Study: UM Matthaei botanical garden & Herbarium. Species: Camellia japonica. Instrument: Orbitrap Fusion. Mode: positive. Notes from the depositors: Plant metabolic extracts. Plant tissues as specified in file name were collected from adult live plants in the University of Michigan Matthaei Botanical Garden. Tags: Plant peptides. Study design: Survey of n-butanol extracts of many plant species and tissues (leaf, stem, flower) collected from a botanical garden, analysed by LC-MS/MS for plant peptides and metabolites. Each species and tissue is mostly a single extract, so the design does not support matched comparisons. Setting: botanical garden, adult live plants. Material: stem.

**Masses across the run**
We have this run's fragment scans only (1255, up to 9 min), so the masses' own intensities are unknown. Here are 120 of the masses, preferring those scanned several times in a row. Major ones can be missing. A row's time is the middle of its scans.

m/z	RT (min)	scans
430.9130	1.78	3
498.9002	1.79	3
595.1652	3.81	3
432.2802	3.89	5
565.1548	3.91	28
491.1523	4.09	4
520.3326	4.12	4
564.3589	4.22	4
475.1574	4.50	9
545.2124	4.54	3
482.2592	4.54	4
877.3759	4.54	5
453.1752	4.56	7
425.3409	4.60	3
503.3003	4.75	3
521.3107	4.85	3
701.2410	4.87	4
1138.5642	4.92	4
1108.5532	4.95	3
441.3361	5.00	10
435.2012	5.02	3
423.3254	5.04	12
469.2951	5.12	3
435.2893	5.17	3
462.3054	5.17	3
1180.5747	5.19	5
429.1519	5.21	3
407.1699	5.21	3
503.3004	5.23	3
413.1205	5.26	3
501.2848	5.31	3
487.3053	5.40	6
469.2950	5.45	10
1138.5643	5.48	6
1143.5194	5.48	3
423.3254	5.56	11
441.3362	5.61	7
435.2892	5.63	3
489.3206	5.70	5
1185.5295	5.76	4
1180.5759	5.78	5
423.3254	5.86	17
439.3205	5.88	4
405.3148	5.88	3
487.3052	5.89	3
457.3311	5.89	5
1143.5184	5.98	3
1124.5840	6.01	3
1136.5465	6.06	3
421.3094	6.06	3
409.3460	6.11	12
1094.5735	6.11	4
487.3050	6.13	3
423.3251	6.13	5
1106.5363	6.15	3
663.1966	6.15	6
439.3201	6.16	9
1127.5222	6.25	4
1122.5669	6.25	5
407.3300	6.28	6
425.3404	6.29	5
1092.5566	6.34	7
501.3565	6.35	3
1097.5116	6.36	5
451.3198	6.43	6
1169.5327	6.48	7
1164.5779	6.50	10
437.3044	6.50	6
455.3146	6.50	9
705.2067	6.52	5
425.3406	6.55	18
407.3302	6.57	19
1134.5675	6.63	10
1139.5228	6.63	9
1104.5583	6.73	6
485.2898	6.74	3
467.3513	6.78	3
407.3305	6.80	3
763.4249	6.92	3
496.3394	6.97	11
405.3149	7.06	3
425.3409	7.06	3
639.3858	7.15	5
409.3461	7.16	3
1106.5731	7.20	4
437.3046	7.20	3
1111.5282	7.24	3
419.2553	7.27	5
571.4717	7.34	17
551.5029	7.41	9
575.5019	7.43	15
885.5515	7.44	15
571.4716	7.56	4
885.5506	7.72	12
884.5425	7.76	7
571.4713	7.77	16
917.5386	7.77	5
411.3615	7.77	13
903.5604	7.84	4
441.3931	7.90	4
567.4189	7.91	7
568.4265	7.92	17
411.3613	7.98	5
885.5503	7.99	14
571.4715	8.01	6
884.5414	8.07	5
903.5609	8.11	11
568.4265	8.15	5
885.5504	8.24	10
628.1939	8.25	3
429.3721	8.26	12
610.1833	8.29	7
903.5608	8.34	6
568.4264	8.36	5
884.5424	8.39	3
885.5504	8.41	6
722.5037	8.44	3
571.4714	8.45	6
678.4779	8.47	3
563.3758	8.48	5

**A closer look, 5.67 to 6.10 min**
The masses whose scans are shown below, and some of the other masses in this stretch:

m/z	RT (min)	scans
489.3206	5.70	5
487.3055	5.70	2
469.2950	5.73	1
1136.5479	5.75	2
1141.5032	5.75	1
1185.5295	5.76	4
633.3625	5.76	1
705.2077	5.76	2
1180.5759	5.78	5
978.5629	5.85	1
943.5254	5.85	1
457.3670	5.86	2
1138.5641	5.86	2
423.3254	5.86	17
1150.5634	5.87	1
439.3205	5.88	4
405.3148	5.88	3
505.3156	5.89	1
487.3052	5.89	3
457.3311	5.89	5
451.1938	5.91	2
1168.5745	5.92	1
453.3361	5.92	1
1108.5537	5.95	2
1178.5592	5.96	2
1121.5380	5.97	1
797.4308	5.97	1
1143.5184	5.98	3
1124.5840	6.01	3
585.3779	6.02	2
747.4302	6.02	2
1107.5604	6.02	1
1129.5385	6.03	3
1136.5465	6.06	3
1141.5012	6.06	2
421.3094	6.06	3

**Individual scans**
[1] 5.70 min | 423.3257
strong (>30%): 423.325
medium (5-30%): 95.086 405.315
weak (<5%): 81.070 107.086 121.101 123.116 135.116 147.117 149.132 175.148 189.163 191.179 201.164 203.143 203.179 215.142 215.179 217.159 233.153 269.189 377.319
The ion is C29H43O2+. Estimated probability 0.99.
Peaks:
m/z 81.070 C6H9+
m/z 95.086 C7H11+
m/z 107.086 C8H11+
m/z 121.101 C9H13+
m/z 123.116 C9H15+
m/z 135.116 C10H15+
m/z 147.117 C11H15+
m/z 149.132 C11H17+
m/z 175.148 C13H19+
m/z 189.163 C14H21+
m/z 191.179 C14H23+
m/z 201.164 C15H21+
m/z 203.143 C14H19O+
m/z 203.179 C15H23+
m/z 215.142 C15H19O+
m/z 215.179 C16H23+
m/z 217.159 C15H21O+
m/z 233.153 C15H21O2+
m/z 269.189 C19H25O+
m/z 377.319 C28H41+
m/z 405.315 C29H41O+
m/z 423.325 precursor

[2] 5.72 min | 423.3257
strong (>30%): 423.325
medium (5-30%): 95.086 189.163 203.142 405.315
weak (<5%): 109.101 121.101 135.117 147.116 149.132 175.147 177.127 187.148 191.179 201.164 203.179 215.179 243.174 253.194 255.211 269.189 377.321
The ion is C29H43O2+. Estimated probability 0.99.
Peaks:
m/z 95.086 C7H11+
m/z 109.101 C8H13+
m/z 121.101 C9H13+
m/z 135.117 C10H15+
m/z 147.116 C11H15+
m/z 149.132 C11H17+
m/z 175.147 C13H19+
m/z 177.127 C12H17O+
m/z 187.148 C14H19+
m/z 189.163 C14H21+
m/z 191.179 C14H23+
m/z 201.164 C15H21+
m/z 203.142 C14H19O+
m/z 203.179 C15H23+
m/z 215.179 C16H23+
m/z 243.174 C17H23O+
m/z 255.211 C19H27+
m/z 269.189 C19H25O+
m/z 377.321 C28H41+
m/z 405.315 C29H41O+
m/z 423.325 precursor

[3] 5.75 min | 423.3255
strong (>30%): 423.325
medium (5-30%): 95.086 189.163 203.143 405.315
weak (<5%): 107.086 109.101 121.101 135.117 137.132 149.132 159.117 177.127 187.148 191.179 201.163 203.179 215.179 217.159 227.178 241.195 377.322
The ion is C29H43O2+. Estimated probability 0.99.
Peaks:
m/z 95.086 C7H11+
m/z 107.086 C8H11+
m/z 109.101 C8H13+
m/z 121.101 C9H13+
m/z 135.117 C10H15+
m/z 137.132 C10H17+
m/z 149.132 C11H17+
m/z 159.117 C12H15+
m/z 177.127 C12H17O+
m/z 187.148 C14H19+
m/z 189.163 C14H21+
m/z 191.179 C14H23+
m/z 201.163 C15H21+
m/z 203.143 C14H19O+
m/z 203.179 C15H23+
m/z 215.179 C16H23+
m/z 217.159 C15H21O+
m/z 241.195 C18H25+
m/z 377.322 C28H41+
m/z 405.315 C29H41O+
m/z 423.325 precursor

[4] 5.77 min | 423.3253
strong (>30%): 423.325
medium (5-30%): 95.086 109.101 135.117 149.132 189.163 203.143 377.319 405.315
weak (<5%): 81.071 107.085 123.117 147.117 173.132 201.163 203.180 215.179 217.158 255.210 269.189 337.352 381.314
The ion is C29H43O2+. Possibly formed in the source. Estimated probability 0.99.
Peaks:
m/z 81.071 C6H9+
m/z 95.086 C7H11+
m/z 107.085 C8H11+
m/z 109.101 C8H13+
m/z 123.117 C9H15+
m/z 135.117 C10H15+
m/z 147.117 C11H15+
m/z 149.132 C11H17+
m/z 173.132 C13H17+
m/z 189.163 C14H21+
m/z 203.143 C14H19O+
m/z 203.180 C15H23+
m/z 215.179 C16H23+
m/z 217.158 C15H21O+
m/z 255.210 C19H27+
m/z 269.189 C19H25O+
m/z 377.319 C28H41+
m/z 381.314 C27H41O+
m/z 405.315 C29H41O+
m/z 423.325 precursor

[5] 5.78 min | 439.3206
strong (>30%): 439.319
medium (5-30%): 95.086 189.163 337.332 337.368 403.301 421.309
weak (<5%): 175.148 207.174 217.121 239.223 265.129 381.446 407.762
The ion is C29H43O3+. Estimated probability 0.93.
Peaks:
m/z 95.086 C7H11+
m/z 175.148 C13H19+
m/z 207.174 C14H23O+
m/z 403.301 C29H39O+
m/z 421.309 C29H41O2+
m/z 439.319 precursor

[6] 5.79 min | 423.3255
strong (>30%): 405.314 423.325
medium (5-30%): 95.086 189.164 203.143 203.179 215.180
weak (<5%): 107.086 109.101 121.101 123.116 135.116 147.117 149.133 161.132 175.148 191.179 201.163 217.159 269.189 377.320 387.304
The ion is C29H43O2+. Possibly formed in the source. Estimated probability 0.99.
Peaks:
m/z 95.086 C7H11+
m/z 107.086 C8H11+
m/z 109.101 C8H13+
m/z 121.101 C9H13+
m/z 123.116 C9H15+
m/z 135.116 C10H15+
m/z 147.117 C11H15+
m/z 149.133 C11H17+
m/z 161.132 C12H17+
m/z 175.148 C13H19+
m/z 189.164 C14H21+
m/z 191.179 C14H23+
m/z 201.163 C15H21+
m/z 203.143 C14H19O+
m/z 203.179 C15H23+
m/z 215.180 C16H23+
m/z 217.159 C15H21O+
m/z 269.189 C19H25O+
m/z 377.320 C28H41+
m/z 387.304 C29H39+
m/z 405.314 C29H41O+
m/z 423.325 precursor

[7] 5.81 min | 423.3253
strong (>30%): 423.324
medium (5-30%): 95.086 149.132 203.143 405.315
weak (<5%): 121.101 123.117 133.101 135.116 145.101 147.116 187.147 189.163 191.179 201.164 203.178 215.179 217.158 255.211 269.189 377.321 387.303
The ion is C29H43O2+. Possibly formed in the source. Estimated probability 0.99.
Peaks:
m/z 95.086 C7H11+
m/z 121.101 C9H13+
m/z 123.117 C9H15+
m/z 133.101 C10H13+
m/z 135.116 C10H15+
m/z 145.101 C11H13+
m/z 147.116 C11H15+
m/z 149.132 C11H17+
m/z 189.163 C14H21+
m/z 191.179 C14H23+
m/z 201.164 C15H21+
m/z 203.143 C14H19O+
m/z 215.179 C16H23+
m/z 217.158 C15H21O+
m/z 255.211 C19H27+
m/z 269.189 C19H25O+
m/z 377.321 C28H41+
m/z 387.303 C29H39+
m/z 405.315 C29H41O+
m/z 423.324 precursor

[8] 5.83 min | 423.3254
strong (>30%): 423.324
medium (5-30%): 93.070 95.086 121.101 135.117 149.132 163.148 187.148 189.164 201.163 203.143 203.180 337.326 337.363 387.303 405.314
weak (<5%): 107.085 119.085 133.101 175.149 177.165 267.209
The ion is C29H43O2+. Possibly formed in the source. Estimated probability 0.99.
Peaks:
m/z 93.070 C7H9+
m/z 95.086 C7H11+
m/z 107.085 C8H11+
m/z 119.085 C9H11+
m/z 121.101 C9H13+
m/z 133.101 C10H13+
m/z 135.117 C10H15+
m/z 149.132 C11H17+
m/z 163.148 C12H19+
m/z 175.149 C13H19+
m/z 177.165 C13H21+
m/z 187.148 C14H19+
m/z 189.164 C14H21+
m/z 201.163 C15H21+
m/z 203.143 C14H19O+
m/z 203.180 C15H23+
m/z 387.303 C29H39+
m/z 405.314 C29H41O+
m/z 423.324 precursor

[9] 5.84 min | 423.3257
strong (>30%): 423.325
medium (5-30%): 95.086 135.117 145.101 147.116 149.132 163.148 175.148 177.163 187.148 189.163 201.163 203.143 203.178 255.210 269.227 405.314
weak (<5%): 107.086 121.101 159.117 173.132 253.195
The ion is C29H43O2+. Estimated probability 0.94.
Peaks:
m/z 95.086 C7H11+
m/z 107.086 C8H11+
m/z 121.101 C9H13+
m/z 135.117 C10H15+
m/z 145.101 C11H13+
m/z 147.116 C11H15+
m/z 149.132 C11H17+
m/z 159.117 C12H15+
m/z 163.148 C12H19+
m/z 173.132 C13H17+
m/z 175.148 C13H19+
m/z 177.163 C13H21+
m/z 187.148 C14H19+
m/z 189.163 C14H21+
m/z 201.163 C15H21+
m/z 203.143 C14H19O+
m/z 253.195 C19H25+
m/z 255.210 C19H27+
m/z 269.227 C20H29+
m/z 405.314 C29H41O+
m/z 423.325 precursor

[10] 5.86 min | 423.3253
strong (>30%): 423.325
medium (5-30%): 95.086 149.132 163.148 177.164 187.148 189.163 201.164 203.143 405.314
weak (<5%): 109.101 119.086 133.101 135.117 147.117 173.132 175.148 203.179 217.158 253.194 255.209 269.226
The ion is C29H43O2+. Estimated probability 0.99.
Peaks:
m/z 95.086 C7H11+
m/z 109.101 C8H13+
m/z 119.086 C9H11+
m/z 133.101 C10H13+
m/z 135.117 C10H15+
m/z 147.117 C11H15+
m/z 149.132 C11H17+
m/z 163.148 C12H19+
m/z 173.132 C13H17+
m/z 175.148 C13H19+
m/z 177.164 C13H21+
m/z 187.148 C14H19+
m/z 189.163 C14H21+
m/z 201.164 C15H21+
m/z 203.143 C14H19O+
m/z 203.179 C15H23+
m/z 217.158 C15H21O+
m/z 253.194 C19H25+
m/z 269.226 C20H29+
m/z 405.314 C29H41O+
m/z 423.325 precursor

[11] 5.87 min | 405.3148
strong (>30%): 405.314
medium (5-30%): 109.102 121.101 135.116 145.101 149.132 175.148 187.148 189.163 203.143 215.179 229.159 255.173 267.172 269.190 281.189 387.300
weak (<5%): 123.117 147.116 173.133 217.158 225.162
Tentative composition C29H41O+. Possibly formed in the source. Estimated probability 0.84.
Peaks:
m/z 109.102 C8H13+
m/z 121.101 C9H13+
m/z 123.117 C9H15+
m/z 135.116 C10H15+
m/z 145.101 C11H13+
m/z 149.132 C11H17+
m/z 173.133 C13H17+
m/z 175.148 C13H19+
m/z 187.148 C14H19+
m/z 189.163 C14H21+
m/z 203.143 C14H19O+
m/z 215.179 C16H23+
m/z 217.158 C15H21O+
m/z 229.159 C16H21O+
m/z 255.173 C18H23O+
m/z 269.190 C19H25O+
m/z 281.189 C20H25O+
m/z 405.314 precursor

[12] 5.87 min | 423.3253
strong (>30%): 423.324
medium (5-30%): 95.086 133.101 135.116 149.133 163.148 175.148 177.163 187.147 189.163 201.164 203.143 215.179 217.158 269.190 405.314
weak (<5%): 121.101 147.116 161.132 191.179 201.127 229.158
The ion is C29H43O2+. Possibly formed in the source. Estimated probability 0.99.
Peaks:
m/z 95.086 C7H11+
m/z 121.101 C9H13+
m/z 133.101 C10H13+
m/z 135.116 C10H15+
m/z 149.133 C11H17+
m/z 161.132 C12H17+
m/z 163.148 C12H19+
m/z 175.148 C13H19+
m/z 187.147 C14H19+
m/z 189.163 C14H21+
m/z 191.179 C14H23+
m/z 201.127 C14H17O+
m/z 201.164 C15H21+
m/z 203.143 C14H19O+
m/z 215.179 C16H23+
m/z 217.158 C15H21O+
m/z 229.158 C16H21O+
m/z 269.190 C19H25O+
m/z 405.314 C29H41O+
m/z 423.324 precursor

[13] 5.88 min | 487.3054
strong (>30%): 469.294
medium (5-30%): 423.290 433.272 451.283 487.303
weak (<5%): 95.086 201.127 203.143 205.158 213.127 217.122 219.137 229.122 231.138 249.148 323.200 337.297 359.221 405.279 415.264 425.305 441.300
The ion is C29H43O6+. Estimated probability 0.93.
Peaks:
m/z 205.158 C14H21O+
m/z 219.137 C14H19O2+
m/z 423.290 C28H39O3+
m/z 433.272 C29H37O3+
m/z 451.283 C29H39O4+
m/z 469.294 C29H41O5+
m/z 487.303 precursor

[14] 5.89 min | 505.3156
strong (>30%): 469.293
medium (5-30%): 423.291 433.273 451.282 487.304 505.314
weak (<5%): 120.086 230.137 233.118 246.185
Tentative composition C29H45O7+. Estimated probability 0.73.
Peaks:
m/z 233.118 C14H17O3+
m/z 423.291 C28H39O3+
m/z 433.273 C29H37O3+
m/z 469.293 C29H41O5+
m/z 487.304 C29H43O6+
m/z 505.314 precursor

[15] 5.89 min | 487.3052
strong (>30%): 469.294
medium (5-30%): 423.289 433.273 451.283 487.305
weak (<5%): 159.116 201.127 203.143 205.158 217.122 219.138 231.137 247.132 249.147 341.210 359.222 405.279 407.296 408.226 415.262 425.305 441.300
The ion is C29H43O6+. Estimated probability 0.93.
Peaks:
m/z 219.138 C14H19O2+
m/z 231.137 C15H19O2+
m/z 423.289 C28H39O3+
m/z 433.273 C29H37O3+
m/z 451.283 C29H39O4+
m/z 469.294 C29H41O5+
m/z 487.305 precursor

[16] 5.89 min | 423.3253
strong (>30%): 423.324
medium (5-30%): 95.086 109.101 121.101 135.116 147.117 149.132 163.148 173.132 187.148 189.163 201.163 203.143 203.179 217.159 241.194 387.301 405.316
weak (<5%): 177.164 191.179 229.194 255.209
The ion is C29H43O2+. Possibly formed in the source. Estimated probability 0.99.
Peaks:
m/z 95.086 C7H11+
m/z 109.101 C8H13+
m/z 121.101 C9H13+
m/z 135.116 C10H15+
m/z 147.117 C11H15+
m/z 149.132 C11H17+
m/z 163.148 C12H19+
m/z 177.164 C13H21+
m/z 187.148 C14H19+
m/z 189.163 C14H21+
m/z 191.179 C14H23+
m/z 201.163 C15H21+
m/z 203.143 C14H19O+
m/z 203.179 C15H23+
m/z 217.159 C15H21O+
m/z 405.316 C29H41O+
m/z 423.324 precursor

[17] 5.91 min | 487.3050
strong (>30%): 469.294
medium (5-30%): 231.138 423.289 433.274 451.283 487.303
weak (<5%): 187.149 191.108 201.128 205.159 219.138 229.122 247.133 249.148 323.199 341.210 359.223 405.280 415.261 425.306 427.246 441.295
The ion is C29H43O6+. Estimated probability 0.93.
Peaks:
m/z 205.159 C14H21O+
m/z 231.138 C15H19O2+
m/z 423.289 C28H39O3+
m/z 433.274 C29H37O3+
m/z 451.283 C29H39O4+
m/z 469.294 C29H41O5+
m/z 487.303 precursor

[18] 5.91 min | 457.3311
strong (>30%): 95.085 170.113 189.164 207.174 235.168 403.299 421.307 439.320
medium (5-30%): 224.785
The ion is C29H45O4+. Estimated probability 0.94.
Peaks:
m/z 95.085 C7H11+
m/z 189.164 C14H21+
m/z 207.174 C14H23O+
m/z 403.299 C29H39O+
m/z 439.320 C29H43O3+
Structure candidates for C29H44O4 [M+H]+, most likely first:
C=C(CCC(C)C1CCC2C3=C(C(=O)C(O)C21C)C1(C)CCC(O)C(C)C1CC3=O)C(C)C 0.11
none of these 0.89

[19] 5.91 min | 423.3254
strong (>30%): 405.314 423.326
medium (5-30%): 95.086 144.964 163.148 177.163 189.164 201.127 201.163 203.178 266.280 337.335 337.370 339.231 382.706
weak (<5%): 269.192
The ion is C29H43O2+. Possibly formed in the source. Estimated probability 0.94.
Peaks:
m/z 95.086 C7H11+
m/z 163.148 C12H19+
m/z 177.163 C13H21+
m/z 189.164 C14H21+
m/z 201.127 C14H17O+
m/z 201.163 C15H21+
m/z 339.231 C23H31O2+
m/z 405.314 C29H41O+
m/z 423.326 precursor

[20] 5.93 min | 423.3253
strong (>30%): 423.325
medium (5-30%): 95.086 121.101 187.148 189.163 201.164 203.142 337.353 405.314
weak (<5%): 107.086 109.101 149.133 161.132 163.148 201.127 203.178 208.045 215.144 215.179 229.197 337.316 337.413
The ion is C29H43O2+. Possibly formed in the source. Estimated probability 0.97.
Peaks:
m/z 95.086 C7H11+
m/z 107.086 C8H11+
m/z 109.101 C8H13+
m/z 121.101 C9H13+
m/z 149.133 C11H17+
m/z 161.132 C12H17+
m/z 163.148 C12H19+
m/z 187.148 C14H19+
m/z 201.127 C14H17O+
m/z 201.164 C15H21+
m/z 203.142 C14H19O+
m/z 215.144 C15H19O+
m/z 215.179 C16H23+
m/z 405.314 C29H41O+
m/z 423.325 precursor

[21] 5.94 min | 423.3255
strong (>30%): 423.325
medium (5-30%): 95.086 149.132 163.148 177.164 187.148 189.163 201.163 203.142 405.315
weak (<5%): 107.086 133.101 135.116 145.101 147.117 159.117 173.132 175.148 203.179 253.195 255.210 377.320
The ion is C29H43O2+. Estimated probability 0.99.
Peaks:
m/z 95.086 C7H11+
m/z 107.086 C8H11+
m/z 133.101 C10H13+
m/z 135.116 C10H15+
m/z 145.101 C11H13+
m/z 147.117 C11H15+
m/z 149.132 C11H17+
m/z 159.117 C12H15+
m/z 163.148 C12H19+
m/z 173.132 C13H17+
m/z 175.148 C13H19+
m/z 177.164 C13H21+
m/z 187.148 C14H19+
m/z 189.163 C14H21+
m/z 201.163 C15H21+
m/z 203.142 C14H19O+
m/z 203.179 C15H23+
m/z 253.195 C19H25+
m/z 377.320 C28H41+
m/z 405.315 C29H41O+
m/z 423.325 precursor

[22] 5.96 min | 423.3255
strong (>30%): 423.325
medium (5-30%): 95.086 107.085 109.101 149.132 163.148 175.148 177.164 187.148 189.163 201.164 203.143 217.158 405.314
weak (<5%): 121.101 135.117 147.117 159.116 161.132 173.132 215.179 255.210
The ion is C29H43O2+. Estimated probability 0.94.
Peaks:
m/z 95.086 C7H11+
m/z 107.085 C8H11+
m/z 109.101 C8H13+
m/z 121.101 C9H13+
m/z 135.117 C10H15+
m/z 147.117 C11H15+
m/z 149.132 C11H17+
m/z 159.116 C12H15+
m/z 161.132 C12H17+
m/z 163.148 C12H19+
m/z 173.132 C13H17+
m/z 175.148 C13H19+
m/z 177.164 C13H21+
m/z 187.148 C14H19+
m/z 189.163 C14H21+
m/z 201.164 C15H21+
m/z 203.143 C14H19O+
m/z 215.179 C16H23+
m/z 255.210 C19H27+
m/z 405.314 C29H41O+
m/z 423.325 precursor

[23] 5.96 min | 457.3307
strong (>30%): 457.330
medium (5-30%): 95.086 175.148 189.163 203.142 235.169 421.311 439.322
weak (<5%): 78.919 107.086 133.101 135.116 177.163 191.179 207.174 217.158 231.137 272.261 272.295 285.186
The ion is C29H45O4+. Estimated probability 1.00.
Peaks:
m/z 95.086 C7H11+
m/z 107.086 C8H11+
m/z 133.101 C10H13+
m/z 135.116 C10H15+
m/z 175.148 C13H19+
m/z 189.163 C14H21+
m/z 191.179 C14H23+
m/z 207.174 C14H23O+
m/z 217.158 C15H21O+
m/z 231.137 C15H19O2+
m/z 235.169 C15H23O2+
m/z 285.186 C19H25O2+
m/z 421.311 C29H41O2+
m/z 439.322 C29H43O3+
m/z 457.330 precursor

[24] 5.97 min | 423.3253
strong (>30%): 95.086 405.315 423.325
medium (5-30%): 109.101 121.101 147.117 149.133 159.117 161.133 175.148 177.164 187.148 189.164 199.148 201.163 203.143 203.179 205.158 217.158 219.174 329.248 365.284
The ion is C29H43O2+. Estimated probability 0.99.
Peaks:
m/z 95.086 C7H11+
m/z 109.101 C8H13+
m/z 121.101 C9H13+
m/z 147.117 C11H15+
m/z 149.133 C11H17+
m/z 159.117 C12H15+
m/z 161.133 C12H17+
m/z 175.148 C13H19+
m/z 177.164 C13H21+
m/z 187.148 C14H19+
m/z 189.164 C14H21+
m/z 199.148 C15H19+
m/z 201.163 C15H21+
m/z 203.143 C14H19O+
m/z 203.179 C15H23+
m/z 205.158 C14H21O+
m/z 217.158 C15H21O+
m/z 219.174 C15H23O+
m/z 329.248 C22H33O2+
m/z 365.284 C26H37O+
m/z 405.315 C29H41O+
m/z 423.325 precursor

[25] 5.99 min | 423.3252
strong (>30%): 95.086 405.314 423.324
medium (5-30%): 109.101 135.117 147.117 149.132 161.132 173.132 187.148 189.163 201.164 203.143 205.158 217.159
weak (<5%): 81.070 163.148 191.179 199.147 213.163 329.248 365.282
The ion is C29H43O2+. Estimated probability 0.99.
Peaks:
m/z 81.070 C6H9+
m/z 95.086 C7H11+
m/z 109.101 C8H13+
m/z 135.117 C10H15+
m/z 147.117 C11H15+
m/z 149.132 C11H17+
m/z 161.132 C12H17+
m/z 163.148 C12H19+
m/z 173.132 C13H17+
m/z 187.148 C14H19+
m/z 189.163 C14H21+
m/z 191.179 C14H23+
m/z 199.147 C15H19+
m/z 201.164 C15H21+
m/z 203.143 C14H19O+
m/z 205.158 C14H21O+
m/z 213.163 C16H21+
m/z 217.159 C15H21O+
m/z 329.248 C22H33O2+
m/z 405.314 C29H41O+
m/z 423.324 precursor

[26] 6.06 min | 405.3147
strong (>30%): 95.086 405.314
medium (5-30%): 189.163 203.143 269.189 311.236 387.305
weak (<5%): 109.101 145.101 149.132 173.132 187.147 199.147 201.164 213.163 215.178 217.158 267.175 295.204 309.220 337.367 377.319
The ion is C29H41O+. Estimated probability 0.99.
Peaks:
m/z 95.086 C7H11+
m/z 109.101 C8H13+
m/z 145.101 C11H13+
m/z 149.132 C11H17+
m/z 173.132 C13H17+
m/z 187.147 C14H19+
m/z 189.163 C14H21+
m/z 199.147 C15H19+
m/z 201.164 C15H21+
m/z 203.143 C14H19O+
m/z 213.163 C16H21+
m/z 217.158 C15H21O+
m/z 267.175 C19H23O+
m/z 269.189 C19H25O+
m/z 309.220 C22H29O+
m/z 311.236 C22H31O+
m/z 377.319 C28H41+
m/z 387.305 C29H39+
m/z 405.314 precursor

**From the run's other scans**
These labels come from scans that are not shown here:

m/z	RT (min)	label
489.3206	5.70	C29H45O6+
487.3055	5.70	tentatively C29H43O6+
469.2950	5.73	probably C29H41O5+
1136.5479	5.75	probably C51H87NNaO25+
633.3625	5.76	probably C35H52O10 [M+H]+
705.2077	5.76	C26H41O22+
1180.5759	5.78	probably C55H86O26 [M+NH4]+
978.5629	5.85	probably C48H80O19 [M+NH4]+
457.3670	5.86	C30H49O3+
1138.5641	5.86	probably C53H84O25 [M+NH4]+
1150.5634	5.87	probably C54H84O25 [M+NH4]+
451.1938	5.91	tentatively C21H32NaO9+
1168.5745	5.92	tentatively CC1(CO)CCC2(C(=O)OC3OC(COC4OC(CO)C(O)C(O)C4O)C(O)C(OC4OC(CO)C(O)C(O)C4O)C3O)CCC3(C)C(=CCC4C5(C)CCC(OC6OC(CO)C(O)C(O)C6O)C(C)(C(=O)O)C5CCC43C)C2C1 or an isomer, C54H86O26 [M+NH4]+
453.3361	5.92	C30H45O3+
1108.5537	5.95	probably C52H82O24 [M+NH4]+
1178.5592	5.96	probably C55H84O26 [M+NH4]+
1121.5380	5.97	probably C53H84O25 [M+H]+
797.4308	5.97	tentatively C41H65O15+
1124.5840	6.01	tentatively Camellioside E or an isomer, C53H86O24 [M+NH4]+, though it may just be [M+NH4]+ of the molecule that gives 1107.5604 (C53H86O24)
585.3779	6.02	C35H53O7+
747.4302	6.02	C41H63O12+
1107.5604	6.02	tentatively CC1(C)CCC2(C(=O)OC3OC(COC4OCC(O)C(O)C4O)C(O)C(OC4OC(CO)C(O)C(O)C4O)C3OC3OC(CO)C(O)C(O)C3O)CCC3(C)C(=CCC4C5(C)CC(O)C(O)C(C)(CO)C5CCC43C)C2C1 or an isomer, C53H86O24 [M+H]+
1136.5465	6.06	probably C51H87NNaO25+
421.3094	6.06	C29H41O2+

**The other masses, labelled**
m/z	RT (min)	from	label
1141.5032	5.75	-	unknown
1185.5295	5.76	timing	probably [M+Na]+ of the molecule that gives 1180.5759 (C55H86O26)
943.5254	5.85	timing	probably [M+H-H2O]+ of the molecule that gives 978.5629 (C48H80O19)
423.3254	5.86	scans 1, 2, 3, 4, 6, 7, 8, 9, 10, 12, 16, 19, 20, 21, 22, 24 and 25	C29H43O2+
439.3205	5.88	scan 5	C29H43O3+
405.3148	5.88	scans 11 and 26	tentatively C29H41O+
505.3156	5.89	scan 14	tentatively C29H45O7+
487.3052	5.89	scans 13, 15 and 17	C29H43O6+
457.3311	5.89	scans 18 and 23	C29H45O4+
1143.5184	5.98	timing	probably [M+Na]+ of the molecule that gives 1121.5380 (C53H84O25)
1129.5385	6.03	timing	probably [M+Na]+ of the molecule that gives 1107.5604 (C53H86O24)
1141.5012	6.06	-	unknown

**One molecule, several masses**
- At 5.78 min, 2 masses probably come from one molecule, C55H86O26: 1180.5759 [M+NH4]+ and 1185.5295 [M+Na]+.
- At 5.85 min, 2 masses probably come from one molecule, C48H80O19: 978.5629 [M+NH4]+ and 943.5254 [M+H-H2O]+.
- At 5.97 min, 2 masses probably come from one molecule, C53H84O25: 1121.5380 [M+H]+ and 1143.5184 [M+Na]+.
- At 6.02 min, 2 masses probably come from one molecule, tentatively CC1(C)CCC2(C(=O)OC3OC(COC4OCC(O)C(O)C4O)C(O)C(OC4OC(CO)C(O)C(O)C4O)C3OC3OC(CO)C(O)C(O)C3O)CCC3(C)C(=CCC4C5(C)CC(O)C(O)C(C)(CO)C5CCC43C)C2C1 or an isomer (C53H86O24): 1107.5604 [M+H]+ and 1129.5385 [M+Na]+.